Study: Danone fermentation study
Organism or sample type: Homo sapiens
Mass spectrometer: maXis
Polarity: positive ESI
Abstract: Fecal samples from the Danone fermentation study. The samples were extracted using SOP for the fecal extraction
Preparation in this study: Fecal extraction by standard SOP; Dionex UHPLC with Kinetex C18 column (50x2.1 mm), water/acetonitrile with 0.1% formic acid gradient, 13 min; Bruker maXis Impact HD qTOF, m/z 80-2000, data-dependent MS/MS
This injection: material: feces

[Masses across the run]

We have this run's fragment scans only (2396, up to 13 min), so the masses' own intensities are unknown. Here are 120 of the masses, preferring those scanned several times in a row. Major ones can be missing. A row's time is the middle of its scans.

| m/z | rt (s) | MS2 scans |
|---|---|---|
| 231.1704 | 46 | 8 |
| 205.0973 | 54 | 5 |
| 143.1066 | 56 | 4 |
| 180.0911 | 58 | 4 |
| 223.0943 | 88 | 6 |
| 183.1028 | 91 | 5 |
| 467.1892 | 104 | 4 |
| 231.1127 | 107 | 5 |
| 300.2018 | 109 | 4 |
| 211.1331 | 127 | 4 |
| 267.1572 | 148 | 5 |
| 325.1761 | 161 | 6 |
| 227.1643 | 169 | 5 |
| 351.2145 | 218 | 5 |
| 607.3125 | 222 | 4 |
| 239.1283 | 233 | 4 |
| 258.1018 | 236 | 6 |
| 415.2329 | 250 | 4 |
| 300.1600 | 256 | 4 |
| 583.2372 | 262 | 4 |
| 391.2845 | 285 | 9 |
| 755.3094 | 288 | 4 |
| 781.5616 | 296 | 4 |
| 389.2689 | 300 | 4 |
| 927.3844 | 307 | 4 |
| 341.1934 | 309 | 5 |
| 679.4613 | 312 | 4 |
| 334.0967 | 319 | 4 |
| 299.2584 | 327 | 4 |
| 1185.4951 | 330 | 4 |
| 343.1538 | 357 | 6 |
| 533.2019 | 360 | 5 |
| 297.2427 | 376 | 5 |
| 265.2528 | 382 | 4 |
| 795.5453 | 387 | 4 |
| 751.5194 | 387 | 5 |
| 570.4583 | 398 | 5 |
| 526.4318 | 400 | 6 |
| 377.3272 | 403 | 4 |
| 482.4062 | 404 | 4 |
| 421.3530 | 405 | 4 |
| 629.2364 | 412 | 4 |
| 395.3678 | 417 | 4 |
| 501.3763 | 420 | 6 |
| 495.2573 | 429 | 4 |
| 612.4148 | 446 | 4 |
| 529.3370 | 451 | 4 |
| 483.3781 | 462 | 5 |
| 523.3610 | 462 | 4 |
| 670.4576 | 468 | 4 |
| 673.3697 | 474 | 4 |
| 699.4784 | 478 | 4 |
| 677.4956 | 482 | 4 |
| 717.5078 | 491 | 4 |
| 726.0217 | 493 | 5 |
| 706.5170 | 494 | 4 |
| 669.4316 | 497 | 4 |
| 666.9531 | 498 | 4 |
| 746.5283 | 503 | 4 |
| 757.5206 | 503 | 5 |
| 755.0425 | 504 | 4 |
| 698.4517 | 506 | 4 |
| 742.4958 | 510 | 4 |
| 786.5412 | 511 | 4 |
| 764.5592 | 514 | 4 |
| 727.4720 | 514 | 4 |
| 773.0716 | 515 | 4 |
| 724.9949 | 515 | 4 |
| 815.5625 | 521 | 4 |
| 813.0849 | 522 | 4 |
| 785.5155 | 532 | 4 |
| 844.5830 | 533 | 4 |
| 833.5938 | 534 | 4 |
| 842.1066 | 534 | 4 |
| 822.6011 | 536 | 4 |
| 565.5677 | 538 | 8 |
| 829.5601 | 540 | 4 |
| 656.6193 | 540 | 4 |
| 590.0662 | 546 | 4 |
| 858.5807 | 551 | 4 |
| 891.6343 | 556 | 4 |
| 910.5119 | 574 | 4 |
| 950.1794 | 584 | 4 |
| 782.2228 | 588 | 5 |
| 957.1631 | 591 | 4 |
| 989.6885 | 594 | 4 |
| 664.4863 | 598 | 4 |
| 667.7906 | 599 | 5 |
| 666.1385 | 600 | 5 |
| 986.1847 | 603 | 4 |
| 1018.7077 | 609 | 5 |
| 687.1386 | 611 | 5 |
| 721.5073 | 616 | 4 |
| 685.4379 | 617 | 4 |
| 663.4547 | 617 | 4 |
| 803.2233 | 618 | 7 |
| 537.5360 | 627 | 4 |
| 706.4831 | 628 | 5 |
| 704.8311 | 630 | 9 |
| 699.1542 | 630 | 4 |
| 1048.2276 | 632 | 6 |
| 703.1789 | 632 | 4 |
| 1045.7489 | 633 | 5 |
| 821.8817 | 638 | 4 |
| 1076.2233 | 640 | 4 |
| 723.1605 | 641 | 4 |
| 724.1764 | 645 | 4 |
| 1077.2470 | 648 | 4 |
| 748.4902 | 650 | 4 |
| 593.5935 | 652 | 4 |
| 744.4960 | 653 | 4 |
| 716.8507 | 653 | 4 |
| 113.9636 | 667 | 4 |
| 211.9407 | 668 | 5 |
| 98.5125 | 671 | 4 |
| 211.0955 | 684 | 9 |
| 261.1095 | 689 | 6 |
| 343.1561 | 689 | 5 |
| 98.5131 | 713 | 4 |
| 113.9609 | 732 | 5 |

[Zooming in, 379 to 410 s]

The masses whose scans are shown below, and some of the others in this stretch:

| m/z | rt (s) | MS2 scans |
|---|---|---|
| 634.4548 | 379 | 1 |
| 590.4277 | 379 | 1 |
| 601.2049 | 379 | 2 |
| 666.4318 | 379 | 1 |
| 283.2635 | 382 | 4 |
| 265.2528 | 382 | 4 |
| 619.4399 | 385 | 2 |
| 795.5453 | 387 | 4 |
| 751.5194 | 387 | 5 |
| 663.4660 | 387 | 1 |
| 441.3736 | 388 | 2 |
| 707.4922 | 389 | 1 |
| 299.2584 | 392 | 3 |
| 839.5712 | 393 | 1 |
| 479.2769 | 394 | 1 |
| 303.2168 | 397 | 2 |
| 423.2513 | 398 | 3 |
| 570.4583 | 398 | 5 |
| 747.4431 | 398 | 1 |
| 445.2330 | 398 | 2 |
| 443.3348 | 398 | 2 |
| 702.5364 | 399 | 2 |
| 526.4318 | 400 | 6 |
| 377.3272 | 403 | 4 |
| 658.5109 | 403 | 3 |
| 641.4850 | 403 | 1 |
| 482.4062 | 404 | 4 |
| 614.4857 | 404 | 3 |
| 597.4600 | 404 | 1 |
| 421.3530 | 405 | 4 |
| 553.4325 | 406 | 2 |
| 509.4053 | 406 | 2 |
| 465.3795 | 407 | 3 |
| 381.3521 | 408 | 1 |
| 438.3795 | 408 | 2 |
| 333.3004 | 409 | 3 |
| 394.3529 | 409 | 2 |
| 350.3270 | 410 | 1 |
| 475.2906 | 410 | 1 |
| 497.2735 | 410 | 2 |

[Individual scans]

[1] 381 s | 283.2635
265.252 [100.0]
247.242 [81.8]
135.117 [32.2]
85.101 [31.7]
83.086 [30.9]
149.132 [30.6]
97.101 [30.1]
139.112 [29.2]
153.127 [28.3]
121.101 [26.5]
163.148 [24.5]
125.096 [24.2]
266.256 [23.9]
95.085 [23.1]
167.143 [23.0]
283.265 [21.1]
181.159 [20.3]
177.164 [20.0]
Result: Composition C18H35O2+; not identified further. (p = 1.00).
Peak assignments: 283.265: C18H35O2+ precursor; 265.252: C18H33O+; 247.242: C18H31+; 181.159: C12H21O+; 167.143: C11H19O+; 153.127: C10H17O+; 149.132: C11H17+; 139.112: C9H15O+; 135.117: C10H15+; 125.096: C8H13O+; 121.101: C9H13+; 97.101: C7H13+; 95.085: C7H11+; 85.101: C6H13+; 83.086: C6H11+

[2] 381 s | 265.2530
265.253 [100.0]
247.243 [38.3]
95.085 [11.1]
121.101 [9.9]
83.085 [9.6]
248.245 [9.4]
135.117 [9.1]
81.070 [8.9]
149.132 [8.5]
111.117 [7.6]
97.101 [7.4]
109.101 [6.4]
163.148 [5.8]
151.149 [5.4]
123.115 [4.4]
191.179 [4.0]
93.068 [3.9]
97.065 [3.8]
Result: Composition C18H33O+; not identified further. (p = 1.00).
Peak assignments: 265.253: C18H33O+ precursor; 247.243: C18H31+; 191.179: C14H23+; 163.148: C12H19+; 149.132: C11H17+; 135.117: C10H15+; 121.101: C9H13+; 111.117: C8H15+; 109.101: C8H13+; 97.101: C7H13+; 97.065: C6H9O+; 95.085: C7H11+; 83.085: C6H11+; 81.070: C6H9+

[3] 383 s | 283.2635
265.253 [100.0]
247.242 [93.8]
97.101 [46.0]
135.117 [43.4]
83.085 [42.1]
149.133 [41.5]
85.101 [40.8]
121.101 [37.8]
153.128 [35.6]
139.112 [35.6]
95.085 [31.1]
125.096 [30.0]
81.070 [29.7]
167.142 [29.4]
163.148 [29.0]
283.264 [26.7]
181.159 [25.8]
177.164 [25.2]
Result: Composition C18H35O2+; not identified further. (p = 1.00).
Peak assignments: 283.264: C18H35O2+ precursor; 265.253: C18H33O+; 247.242: C18H31+; 181.159: C12H21O+; 167.142: C11H19O+; 153.128: C10H17O+; 149.133: C11H17+; 139.112: C9H15O+; 135.117: C10H15+; 125.096: C8H13O+; 121.101: C9H13+; 97.101: C7H13+; 95.085: C7H11+; 85.101: C6H13+; 83.085: C6H11+; 81.070: C6H9+

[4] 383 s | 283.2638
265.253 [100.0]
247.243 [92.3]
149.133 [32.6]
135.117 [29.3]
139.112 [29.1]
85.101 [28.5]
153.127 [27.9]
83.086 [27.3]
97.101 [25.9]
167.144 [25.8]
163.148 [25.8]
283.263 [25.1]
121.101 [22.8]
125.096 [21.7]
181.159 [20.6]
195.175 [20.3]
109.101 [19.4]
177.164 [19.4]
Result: Composition C18H35O2+; not identified further. (p = 1.00).
Peak assignments: 283.263: C18H35O2+ precursor; 265.253: C18H33O+; 247.243: C18H31+; 181.159: C12H21O+; 167.144: C11H19O+; 153.127: C10H17O+; 149.133: C11H17+; 139.112: C9H15O+; 135.117: C10H15+; 125.096: C8H13O+; 121.101: C9H13+; 109.101: C8H13+; 97.101: C7H13+; 85.101: C6H13+; 83.086: C6H11+

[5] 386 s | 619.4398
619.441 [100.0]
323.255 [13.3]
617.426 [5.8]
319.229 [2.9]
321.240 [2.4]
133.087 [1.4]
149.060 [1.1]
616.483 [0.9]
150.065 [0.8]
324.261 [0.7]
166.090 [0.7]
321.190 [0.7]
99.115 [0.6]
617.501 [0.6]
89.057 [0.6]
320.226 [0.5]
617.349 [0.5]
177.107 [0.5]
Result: Ion C31H64NaO10+, likely [M+Na]+ of C31H64O10; structure open. This ion alone may not settle the call. (p = 0.71).
Peak assignments: 619.441: C31H64NaO10+ precursor; 323.255: C18H36NaO3+; 321.190: C15H29O7+; 149.060: C9H9O2+; 133.087: C6H13O3+

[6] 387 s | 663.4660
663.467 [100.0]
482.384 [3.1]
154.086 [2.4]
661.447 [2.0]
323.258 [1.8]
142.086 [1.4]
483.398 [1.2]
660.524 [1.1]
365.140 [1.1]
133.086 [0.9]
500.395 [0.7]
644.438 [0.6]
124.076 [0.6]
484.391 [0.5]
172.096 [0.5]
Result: Ion formula probably C33H68NaO11+. This ion alone may not settle the call.

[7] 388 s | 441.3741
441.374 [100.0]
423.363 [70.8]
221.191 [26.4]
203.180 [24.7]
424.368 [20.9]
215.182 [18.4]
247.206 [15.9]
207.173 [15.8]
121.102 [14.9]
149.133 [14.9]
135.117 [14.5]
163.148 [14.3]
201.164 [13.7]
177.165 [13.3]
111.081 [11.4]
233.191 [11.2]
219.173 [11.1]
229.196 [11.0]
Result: Composition C30H49O2+; not identified further. (p = 1.00).
Peak assignments: 441.374: C30H49O2+ precursor; 423.363: C30H47O+; 247.206: C17H27O+; 233.191: C16H25O+; 229.196: C17H25+; 219.173: C15H23O+; 203.180: C15H23+; 201.164: C15H21+; 163.148: C12H19+; 135.117: C10H15+; 121.102: C9H13+; 111.081: C7H11O+

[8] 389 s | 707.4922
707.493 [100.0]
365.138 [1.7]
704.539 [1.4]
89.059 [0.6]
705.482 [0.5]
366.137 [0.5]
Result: Ion formula probably C35H72NaO12+. This ion alone may not settle the call.

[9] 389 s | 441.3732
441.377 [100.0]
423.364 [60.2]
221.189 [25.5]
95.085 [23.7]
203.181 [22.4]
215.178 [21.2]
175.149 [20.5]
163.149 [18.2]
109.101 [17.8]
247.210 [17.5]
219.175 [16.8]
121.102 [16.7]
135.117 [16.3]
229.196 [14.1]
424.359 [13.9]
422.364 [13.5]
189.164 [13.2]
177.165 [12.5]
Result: Low-mass fragments fit 135.117 C10H15+, 109.101 C8H13+, 95.085 C7H11+.

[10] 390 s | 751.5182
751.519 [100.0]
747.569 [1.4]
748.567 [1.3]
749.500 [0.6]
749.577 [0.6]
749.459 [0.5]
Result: Composition C37H76NaO13+; not identified further. This ion alone may not settle the call.

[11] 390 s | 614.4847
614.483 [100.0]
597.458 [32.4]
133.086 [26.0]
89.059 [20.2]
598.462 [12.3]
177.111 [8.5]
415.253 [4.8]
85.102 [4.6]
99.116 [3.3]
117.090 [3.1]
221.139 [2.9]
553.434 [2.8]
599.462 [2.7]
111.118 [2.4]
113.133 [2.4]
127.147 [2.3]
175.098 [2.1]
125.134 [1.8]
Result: Tentatively CCCCCCCCCCCCCOCCOCCOCCOCCOCCOCCOCCOCCOCCO or a related isomer (C31H64O10, [M+NH4]+). (p = 0.51).
Structure candidates for C31H64O10 [M+NH4]+, most likely first: 37% CCCCCCCCCCCCCOCCOCCOCCOCCOCCOCCOCCOCCOCCO; 6% CC(C)CCCCCCCCCCOCCOCCOCCOCCOCCOCCOCCOCCOCCO; 4% CCCCCCCCCCC(C)COCCOCCOCCOCCOCCOCCOCCOCCOCCO; 53% not listed
Peak assignments: 614.483: C31H68NO10+ precursor; 597.458: C31H65O10+; 415.253: C18H39O10+; 221.139: C10H21O5+; 177.111: C8H17O4+; 133.086: C6H13O3+; 117.090: C6H13O2+; 113.133: C8H17+; 99.116: C7H15+; 89.059: C4H9O2+; 85.102: C6H13+

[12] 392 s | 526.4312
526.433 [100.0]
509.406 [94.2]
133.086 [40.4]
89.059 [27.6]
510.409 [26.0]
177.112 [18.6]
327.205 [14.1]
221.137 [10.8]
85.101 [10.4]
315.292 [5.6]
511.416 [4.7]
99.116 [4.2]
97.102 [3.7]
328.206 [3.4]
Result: Ion C27H60NO8+, likely [M+NH4]+ of C27H56O8; structure open. (p = 0.91). Likely class: Organooxygen compounds.
Structure candidates for C27H56O8 [M+NH4]+, most likely first: 23% CCCCCCCCCCCCCOCCOCCOCCOCCOCCOCCOCCO; 16% CC(C)CCCCCCCCCCOCCOCCOCCOCCOCCOCCOCCO; 61% not listed
Peak assignments: 526.433: C27H60NO8+ precursor; 509.406: C27H57O8+; 99.116: C7H15+; 85.101: C6H13+

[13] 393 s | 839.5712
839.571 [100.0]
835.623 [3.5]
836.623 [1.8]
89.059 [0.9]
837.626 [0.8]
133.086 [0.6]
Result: Low-mass fragments fit 133.086 C6H13O3+, 89.059 C4H9O2+. Often a marker: 133.086 (polyethylene glycol unit), 89.059 (polyethylene glycol unit); isomers are possible.

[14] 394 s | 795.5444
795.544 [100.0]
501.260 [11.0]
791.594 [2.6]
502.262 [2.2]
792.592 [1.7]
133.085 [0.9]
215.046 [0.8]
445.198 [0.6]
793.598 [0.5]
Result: Ion formula probably C39H80NaO14+. This ion alone may not settle the call.

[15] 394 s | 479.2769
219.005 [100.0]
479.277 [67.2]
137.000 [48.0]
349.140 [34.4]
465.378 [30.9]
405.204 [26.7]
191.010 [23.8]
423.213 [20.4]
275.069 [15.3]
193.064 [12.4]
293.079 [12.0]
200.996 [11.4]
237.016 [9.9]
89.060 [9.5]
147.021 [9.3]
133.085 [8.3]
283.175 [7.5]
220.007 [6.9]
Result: Losses from the precursor: C4H8 to 423.213. Low-mass fragments fit 89.060 C4H9O2+.

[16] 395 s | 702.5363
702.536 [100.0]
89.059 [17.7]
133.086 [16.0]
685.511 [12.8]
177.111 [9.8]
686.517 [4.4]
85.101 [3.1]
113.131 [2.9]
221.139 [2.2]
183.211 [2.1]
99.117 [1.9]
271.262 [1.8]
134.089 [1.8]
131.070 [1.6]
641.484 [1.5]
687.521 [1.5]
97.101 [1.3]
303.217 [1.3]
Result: Tentatively CCCCCCCCCCCCCOCCOCCOCCOCCOCCOCCOCCOCCOCCOCCOCCO or a related isomer (C35H72O12, [M+NH4]+). (p = 0.52).
Structure candidates for C35H72O12 [M+NH4]+, most likely first: 41% CCCCCCCCCCCCCOCCOCCOCCOCCOCCOCCOCCOCCOCCOCCOCCO; 7% CC(C)CCCCCCCCCCOCCOCCOCCOCCOCCOCCOCCOCCOCCOCCOCCO; 52% not listed
Peak assignments: 702.536: C35H76NO12+ precursor; 685.511: C35H73O12+; 641.484: C33H69O11+; 303.217: C16H31O5+; 271.262: C17H35O2+; 183.211: C13H27+; 133.086: C6H13O3+; 131.070: C6H11O3+; 113.131: C8H17+; 99.117: C7H15+; 97.101: C7H13+; 89.059: C4H9O2+; 85.101: C6H13+

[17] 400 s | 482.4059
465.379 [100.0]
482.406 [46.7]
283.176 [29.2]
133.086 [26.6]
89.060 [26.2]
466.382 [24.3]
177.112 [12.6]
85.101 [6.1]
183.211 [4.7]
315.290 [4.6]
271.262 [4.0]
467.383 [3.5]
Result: Ion C25H56NO7+, likely [M+NH4]+ of C25H52O7; structure open. (p = 0.90).
Structure candidates for C25H52O7 [M+NH4]+, most likely first: 33% CCCCCCCCCCCCCOCCOCCOCCOCCOCCOCCO; 15% CC(C)CCCCCCCCCCOCCOCCOCCOCCOCCOCCO; 52% not listed
Peak assignments: 482.406: C25H56NO7+ precursor; 465.379: C25H53O7+; 283.176: C12H27O7+; 183.211: C13H27+; 85.101: C6H13+

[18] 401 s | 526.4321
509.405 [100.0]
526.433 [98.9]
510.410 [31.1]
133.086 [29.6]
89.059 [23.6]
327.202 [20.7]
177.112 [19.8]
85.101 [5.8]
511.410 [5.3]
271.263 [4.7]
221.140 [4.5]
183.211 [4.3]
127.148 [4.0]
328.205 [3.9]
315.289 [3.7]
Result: Ion C27H60NO8+, likely [M+NH4]+ of C27H56O8; structure open. (p = 0.92). Likely class: Organooxygen compounds.
Structure candidates for C27H56O8 [M+NH4]+, most likely first: 23% CCCCCCCCCCCCCOCCOCCOCCOCCOCCOCCOCCO; 16% CC(C)CCCCCCCCCCOCCOCCOCCOCCOCCOCCOCCO; 61% not listed
Peak assignments: 526.433: C27H60NO8+ precursor; 509.405: C27H57O8+; 327.202: C14H31O8+; 271.263: C17H35O2+; 183.211: C13H27+; 127.148: C9H19+; 85.101: C6H13+

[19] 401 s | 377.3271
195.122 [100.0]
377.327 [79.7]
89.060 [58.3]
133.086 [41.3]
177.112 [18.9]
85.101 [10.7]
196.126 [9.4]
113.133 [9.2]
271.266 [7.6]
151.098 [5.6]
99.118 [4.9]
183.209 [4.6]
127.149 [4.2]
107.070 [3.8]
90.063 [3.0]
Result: Ion C21H45O5+, likely [M+H]+ of C21H44O5; structure open. (p = 0.99).
Structure candidates for C21H44O5 [M+H]+, most likely first: 43% 2-[2-[2-(2-tridecoxyethoxy)ethoxy]ethoxy]ethanol, CCCCCCCCCCCCCOCCOCCOCCOCCO; 5% 2-[2-[2-[2-(11-methyldodecoxy)ethoxy]ethoxy]ethoxy]ethanol, CC(C)CCCCCCCCCCOCCOCCOCCOCCO; 52% not listed
Peak assignments: 377.327: C21H45O5+ precursor; 195.122: C8H19O5+; 113.133: C8H17+; 85.101: C6H13+

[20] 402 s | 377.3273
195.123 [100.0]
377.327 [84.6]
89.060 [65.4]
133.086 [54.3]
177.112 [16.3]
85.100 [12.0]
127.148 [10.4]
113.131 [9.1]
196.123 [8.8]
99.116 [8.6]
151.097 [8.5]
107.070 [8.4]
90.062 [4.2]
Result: Ion C21H45O5+, likely [M+H]+ of C21H44O5; structure open. (p = 0.99). Likely class: Organooxygen compounds.
Structure candidates for C21H44O5 [M+H]+, most likely first: 43% 2-[2-[2-(2-tridecoxyethoxy)ethoxy]ethoxy]ethanol, CCCCCCCCCCCCCOCCOCCOCCOCCO; 5% 2-[2-[2-[2-(11-methyldodecoxy)ethoxy]ethoxy]ethoxy]ethanol, CC(C)CCCCCCCCCCOCCOCCOCCOCCO; 52% not listed
Peak assignments: 377.327: C21H45O5+ precursor; 195.123: C8H19O5+; 151.097: C6H15O4+; 127.148: C9H19+; 107.070: C4H11O3+

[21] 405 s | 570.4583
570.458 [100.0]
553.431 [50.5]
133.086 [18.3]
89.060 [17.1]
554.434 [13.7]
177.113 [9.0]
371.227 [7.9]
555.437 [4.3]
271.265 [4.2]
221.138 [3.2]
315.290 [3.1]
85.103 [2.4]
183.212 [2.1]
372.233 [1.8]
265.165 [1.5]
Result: Ion C29H64NO9+, likely [M+NH4]+ of C29H60O9; structure open. (p = 0.97).
Structure candidates for C29H60O9 [M+NH4]+, most likely first: 33% CCCCCCCCCCCCCOCCOCCOCCOCCOCCOCCOCCOCCO; 7% CC(C)CCCCCCCCCCOCCOCCOCCOCCOCCOCCOCCOCCO; 60% not listed
Peak assignments: 570.458: C29H64NO9+ precursor; 553.431: C29H61O9+; 371.227: C16H35O9+; 221.138: C10H21O5+; 177.113: C8H17O4+; 133.086: C6H13O3+; 89.060: C4H9O2+

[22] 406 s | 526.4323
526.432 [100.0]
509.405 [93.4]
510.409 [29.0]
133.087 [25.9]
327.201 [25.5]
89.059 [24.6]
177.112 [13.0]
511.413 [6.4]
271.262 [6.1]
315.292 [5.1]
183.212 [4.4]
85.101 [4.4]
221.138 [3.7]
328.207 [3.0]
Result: Ion C27H60NO8+, likely [M+NH4]+ of C27H56O8; structure open. (p = 0.92).
Structure candidates for C27H56O8 [M+NH4]+, most likely first: 23% CCCCCCCCCCCCCOCCOCCOCCOCCOCCOCCOCCO; 16% CC(C)CCCCCCCCCCOCCOCCOCCOCCOCCOCCOCCO; 61% not listed
Peak assignments: 526.432: C27H60NO8+ precursor; 509.405: C27H57O8+; 327.201: C14H31O8+; 271.262: C17H35O2+; 85.101: C6H13+

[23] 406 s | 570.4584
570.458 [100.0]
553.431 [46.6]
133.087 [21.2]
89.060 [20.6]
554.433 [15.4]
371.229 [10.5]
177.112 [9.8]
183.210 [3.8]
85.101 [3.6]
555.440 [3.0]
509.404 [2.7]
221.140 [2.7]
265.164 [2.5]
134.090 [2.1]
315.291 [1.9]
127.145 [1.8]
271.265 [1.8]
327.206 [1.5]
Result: Ion C29H64NO9+, likely [M+NH4]+ of C29H60O9; structure open. (p = 0.97).
Structure candidates for C29H60O9 [M+NH4]+, most likely first: 33% CCCCCCCCCCCCCOCCOCCOCCOCCOCCOCCOCCOCCO; 7% CC(C)CCCCCCCCCCOCCOCCOCCOCCOCCOCCOCCOCCO; 60% not listed
Peak assignments: 570.458: C29H64NO9+ precursor; 553.431: C29H61O9+; 509.404: C27H57O8+; 371.229: C16H35O9+; 265.164: C12H25O6+; 183.210: C13H27+; 177.112: C8H17O4+; 133.087: C6H13O3+; 89.060: C4H9O2+; 85.101: C6H13+

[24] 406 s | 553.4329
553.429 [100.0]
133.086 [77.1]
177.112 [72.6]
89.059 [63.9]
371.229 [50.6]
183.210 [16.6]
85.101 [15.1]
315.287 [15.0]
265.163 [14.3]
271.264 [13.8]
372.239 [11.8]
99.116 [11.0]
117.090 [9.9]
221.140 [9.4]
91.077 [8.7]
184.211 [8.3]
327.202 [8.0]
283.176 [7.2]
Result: Ion C29H61O9+, likely [M+H]+ of C29H60O9; structure open. (p = 0.95).
Structure candidates for C29H60O9 [M+H]+, most likely first: 36% CCCCCCCCCCCCCOCCOCCOCCOCCOCCOCCOCCOCCO; 5% CC(C)CCCCCCCCCCOCCOCCOCCOCCOCCOCCOCCOCCO; 59% not listed
Peak assignments: 553.429: C29H61O9+ precursor; 283.176: C12H27O7+; 271.264: C17H35O2+; 265.163: C12H25O6+; 183.210: C13H27+; 177.112: C8H17O4+; 133.086: C6H13O3+; 117.090: C6H13O2+; 89.059: C4H9O2+; 85.101: C6H13+

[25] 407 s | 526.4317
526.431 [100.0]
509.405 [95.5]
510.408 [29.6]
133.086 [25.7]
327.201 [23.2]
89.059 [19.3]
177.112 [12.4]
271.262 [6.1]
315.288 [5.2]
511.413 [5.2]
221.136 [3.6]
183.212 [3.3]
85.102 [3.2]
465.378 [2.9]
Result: Ion C27H60NO8+, likely [M+NH4]+ of C27H56O8; structure open. (p = 0.92). Likely class: Organooxygen compounds.
Structure candidates for C27H56O8 [M+NH4]+, most likely first: 23% CCCCCCCCCCCCCOCCOCCOCCOCCOCCOCCOCCO; 16% CC(C)CCCCCCCCCCOCCOCCOCCOCCOCCOCCOCCO; 61% not listed
Peak assignments: 526.431: C27H60NO8+ precursor; 509.405: C27H57O8+; 327.201: C14H31O8+; 271.262: C17H35O2+

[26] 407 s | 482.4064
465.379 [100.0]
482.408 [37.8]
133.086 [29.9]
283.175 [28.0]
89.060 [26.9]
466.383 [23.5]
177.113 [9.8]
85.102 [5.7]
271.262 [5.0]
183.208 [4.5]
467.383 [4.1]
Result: Ion C25H56NO7+, likely [M+NH4]+ of C25H52O7; structure open. (p = 0.90).
Structure candidates for C25H52O7 [M+NH4]+, most likely first: 33% CCCCCCCCCCCCCOCCOCCOCCOCCOCCOCCO; 15% CC(C)CCCCCCCCCCOCCOCCOCCOCCOCCOCCO; 52% not listed
Peak assignments: 482.408: C25H56NO7+ precursor; 465.379: C25H53O7+; 283.175: C12H27O7+; 85.102: C6H13+

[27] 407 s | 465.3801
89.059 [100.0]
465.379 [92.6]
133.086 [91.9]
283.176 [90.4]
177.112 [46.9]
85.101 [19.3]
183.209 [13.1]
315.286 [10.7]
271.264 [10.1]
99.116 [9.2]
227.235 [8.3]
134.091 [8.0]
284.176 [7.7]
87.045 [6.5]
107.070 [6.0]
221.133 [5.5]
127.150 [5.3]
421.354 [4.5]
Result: Elutes with scan 17, and the two masses fit one molecule, C25H52O7, as [M+NH4]+ there and [M+H]+ here. So this ion is probably C25H53O7+.
Structure candidates for C25H52O7 [M+H]+, most likely first: 34% CCCCCCCCCCCCCOCCOCCOCCOCCOCCOCCO; 13% CC(C)CCCCCCCCCCOCCOCCOCCOCCOCCOCCO; 53% not listed
Peak assignments: 465.379: C25H53O7+ precursor; 421.354: C23H49O6+; 271.264: C17H35O2+; 107.070: C4H11O3+; 85.101: C6H13+

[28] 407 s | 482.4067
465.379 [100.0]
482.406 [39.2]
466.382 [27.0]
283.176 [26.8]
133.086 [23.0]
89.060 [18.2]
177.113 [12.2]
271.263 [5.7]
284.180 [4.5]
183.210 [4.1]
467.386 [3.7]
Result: Ion C25H56NO7+, likely [M+NH4]+ of C25H52O7; structure open. (p = 0.90).
Structure candidates for C25H52O7 [M+NH4]+, most likely first: 33% CCCCCCCCCCCCCOCCOCCOCCOCCOCCOCCO; 15% CC(C)CCCCCCCCCCOCCOCCOCCOCCOCCOCCO; 52% not listed
Peak assignments: 482.406: C25H56NO7+ precursor; 465.379: C25H53O7+; 183.210: C13H27+

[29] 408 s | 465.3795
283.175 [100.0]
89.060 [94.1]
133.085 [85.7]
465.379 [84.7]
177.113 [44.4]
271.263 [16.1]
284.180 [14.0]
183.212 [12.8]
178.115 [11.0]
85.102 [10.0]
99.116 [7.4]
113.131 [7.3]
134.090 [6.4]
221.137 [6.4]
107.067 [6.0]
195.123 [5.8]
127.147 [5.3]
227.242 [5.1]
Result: Elutes with scan 17, and together they fit one molecule, C25H52O7, as [M+NH4]+ there and [M+H]+ here. The ion is then C25H53O7+.
Structure candidates for C25H52O7 [M+H]+, most likely first: 34% CCCCCCCCCCCCCOCCOCCOCCOCCOCCOCCO; 13% CC(C)CCCCCCCCCCOCCOCCOCCOCCOCCOCCO; 53% not listed
Peak assignments: 465.379: C25H53O7+ precursor; 283.175: C12H27O7+; 271.263: C17H35O2+; 195.123: C8H19O5+; 127.147: C9H19+; 85.102: C6H13+

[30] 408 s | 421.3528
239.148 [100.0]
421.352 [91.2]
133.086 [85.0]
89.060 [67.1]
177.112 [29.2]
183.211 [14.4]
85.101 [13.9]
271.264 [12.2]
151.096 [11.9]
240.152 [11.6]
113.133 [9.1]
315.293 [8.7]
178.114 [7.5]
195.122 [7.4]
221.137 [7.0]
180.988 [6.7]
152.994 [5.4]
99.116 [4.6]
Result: Ion C23H49O6+, likely [M+H]+ of C23H48O6; structure open. (p = 0.96).
Structure candidates for C23H48O6 [M+H]+, most likely first: 46% 2-[2-[2-[2-(2-tridecoxyethoxy)ethoxy]ethoxy]ethoxy]ethanol, CCCCCCCCCCCCCOCCOCCOCCOCCOCCO; 4% CC(C)CC(C)CC(C)CC(C)COCCOCCOCCOCCOCCO; 3% CC(C)CC(C)CCCC(C)CCOCCOCCOCCOCCOCCO; 47% not listed
Peak assignments: 421.352: C23H49O6+ precursor; 239.148: C10H23O6+; 195.122: C8H19O5+; 183.211: C13H27+; 151.096: C6H15O4+; 113.133: C8H17+; 99.116: C7H15+; 85.101: C6H13+

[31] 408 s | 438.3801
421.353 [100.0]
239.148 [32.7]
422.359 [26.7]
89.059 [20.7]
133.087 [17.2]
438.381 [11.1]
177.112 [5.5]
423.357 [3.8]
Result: Comes out with scan 30, and the two masses fit one molecule, C23H48O6, as [M+H]+ there and [M+NH4]+ here. So this ion is probably C23H52NO6+.
Structure candidates for C23H48O6 [M+NH4]+, most likely first: 37% 2-[2-[2-[2-(2-tridecoxyethoxy)ethoxy]ethoxy]ethoxy]ethanol, CCCCCCCCCCCCCOCCOCCOCCOCCOCCO; 3% CCCCCCCCCCC(C)COCCOCCOCCOCCOCCO (in silico); 60% not listed
Peak assignments: 438.381: C23H52NO6+ precursor; 421.353: C23H49O6+; 239.148: C10H23O6+

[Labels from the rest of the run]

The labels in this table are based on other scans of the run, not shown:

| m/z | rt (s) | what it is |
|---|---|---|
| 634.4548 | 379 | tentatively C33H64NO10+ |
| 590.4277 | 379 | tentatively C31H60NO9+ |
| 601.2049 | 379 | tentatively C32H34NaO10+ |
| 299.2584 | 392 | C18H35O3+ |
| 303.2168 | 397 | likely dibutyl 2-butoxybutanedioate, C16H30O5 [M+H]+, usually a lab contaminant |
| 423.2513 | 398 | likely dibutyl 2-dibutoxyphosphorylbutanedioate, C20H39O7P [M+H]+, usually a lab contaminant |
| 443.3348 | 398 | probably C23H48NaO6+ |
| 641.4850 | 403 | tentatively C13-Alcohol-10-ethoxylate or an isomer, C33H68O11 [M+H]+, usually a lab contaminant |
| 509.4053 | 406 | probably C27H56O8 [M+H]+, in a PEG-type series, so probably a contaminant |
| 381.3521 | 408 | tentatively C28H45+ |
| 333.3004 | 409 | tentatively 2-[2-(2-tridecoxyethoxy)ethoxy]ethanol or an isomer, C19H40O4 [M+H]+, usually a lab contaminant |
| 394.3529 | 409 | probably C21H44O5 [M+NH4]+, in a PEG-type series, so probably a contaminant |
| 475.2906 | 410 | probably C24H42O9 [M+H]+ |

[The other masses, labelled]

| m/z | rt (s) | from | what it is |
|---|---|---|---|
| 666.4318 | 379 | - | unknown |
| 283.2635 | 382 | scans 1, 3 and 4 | C18H35O2+ |
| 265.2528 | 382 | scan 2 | C18H33O+ |
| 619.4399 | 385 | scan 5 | probably C31H64O10 [M+Na]+ |
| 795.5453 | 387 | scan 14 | tentatively C39H80NaO14+ |
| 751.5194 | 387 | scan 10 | probably C37H76NaO13+ |
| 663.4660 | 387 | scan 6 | tentatively C33H68NaO11+ |
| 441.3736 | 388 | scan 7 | C30H49O2+ |
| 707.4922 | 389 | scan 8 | tentatively C35H72NaO12+ |
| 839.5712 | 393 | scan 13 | unknown |
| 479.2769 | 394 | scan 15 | unknown |
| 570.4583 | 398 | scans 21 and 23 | probably C29H60O9 [M+NH4]+, in a PEG-type series, so probably a contaminant |
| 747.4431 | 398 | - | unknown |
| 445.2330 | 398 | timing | probably [M+Na]+ of the molecule that gives 423.2513 (likely dibutyl 2-dibutoxyphosphorylbutanedioate), usually a lab contaminant |
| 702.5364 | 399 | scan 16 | tentatively CCCCCCCCCCCCCOCCOCCOCCOCCOCCOCCOCCOCCOCCOCCOCCO or an isomer, C35H72O12 [M+NH4]+, usually a lab contaminant |
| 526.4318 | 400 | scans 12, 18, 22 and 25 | probably C27H56O8 [M+NH4]+, in a PEG-type series, so probably a contaminant |
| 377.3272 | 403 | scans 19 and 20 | probably C21H44O5 [M+H]+, in a PEG-type series, so probably a contaminant |
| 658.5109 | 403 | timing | probably [M+NH4]+ of the molecule that gives 641.4850 (tentatively C13-Alcohol-10-ethoxylate or an isomer), usually a lab contaminant |
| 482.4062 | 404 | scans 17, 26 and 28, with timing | probably [M+NH4]+ of the molecule that gives 465.3795 (C25H52O7), in a PEG-type series, so probably a contaminant |
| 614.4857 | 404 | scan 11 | tentatively CCCCCCCCCCCCCOCCOCCOCCOCCOCCOCCOCCOCCOCCO or an isomer, C31H64O10 [M+NH4]+, usually a lab contaminant |
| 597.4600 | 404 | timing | probably [M+H]+ of the molecule that gives 614.4857 (tentatively CCCCCCCCCCCCCOCCOCCOCCOCCOCCOCCOCCOCCOCCO or an isomer), usually a lab contaminant |
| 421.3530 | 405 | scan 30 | probably C23H48O6 [M+H]+, in a PEG-type series, so probably a contaminant |
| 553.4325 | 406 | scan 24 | probably C29H60O9 [M+H]+, in a PEG-type series, so probably a contaminant |
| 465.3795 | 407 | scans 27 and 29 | probably C25H52O7 [M+H]+, in a PEG-type series, so probably a contaminant |
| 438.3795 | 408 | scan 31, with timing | probably [M+NH4]+ of the molecule that gives 421.3530 (C23H48O6), in a PEG-type series, so probably a contaminant |
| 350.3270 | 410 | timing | probably [M+NH4]+ of the molecule that gives 333.3004 (tentatively 2-[2-(2-tridecoxyethoxy)ethoxy]ethanol or an isomer), usually a lab contaminant |
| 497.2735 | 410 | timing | probably [M+Na]+ of the molecule that gives 475.2906 (C24H42O9) |

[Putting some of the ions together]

- At 398 s, 2 masses probably come from one molecule, likely dibutyl 2-dibutoxyphosphorylbutanedioate (C20H39O7P), usually a lab contaminant: 423.2513 [M+H]+ and 445.2330 [M+Na]+.
- At 403 s, 2 masses probably come from one molecule, tentatively C13-Alcohol-10-ethoxylate or an isomer (C33H68O11), usually a lab contaminant: 641.4850 [M+H]+ and 658.5109 [M+NH4]+.
- At 404 s, 2 masses probably come from one molecule, tentatively CCCCCCCCCCCCCOCCOCCOCCOCCOCCOCCOCCOCCOCCO or an isomer (C31H64O10), usually a lab contaminant: 614.4857 [M+NH4]+ and 597.4600 [M+H]+.
- At 405 s, 2 masses probably come from one molecule, C23H48O6, in a PEG-type series, so probably a contaminant: 421.3530 [M+H]+ and 438.3795 [M+NH4]+.
- At 407 s, 2 masses probably come from one molecule, C25H52O7, in a PEG-type series, so probably a contaminant: 465.3795 [M+H]+ and 482.4062 [M+NH4]+.
- At 409 s, 2 masses probably come from one molecule, tentatively 2-[2-(2-tridecoxyethoxy)ethoxy]ethanol or an isomer (C19H40O4), usually a lab contaminant: 333.3004 [M+H]+ and 350.3270 [M+NH4]+.
- At 410 s, 2 masses probably come from one molecule, C24H42O9: 475.2906 [M+H]+ and 497.2735 [M+Na]+.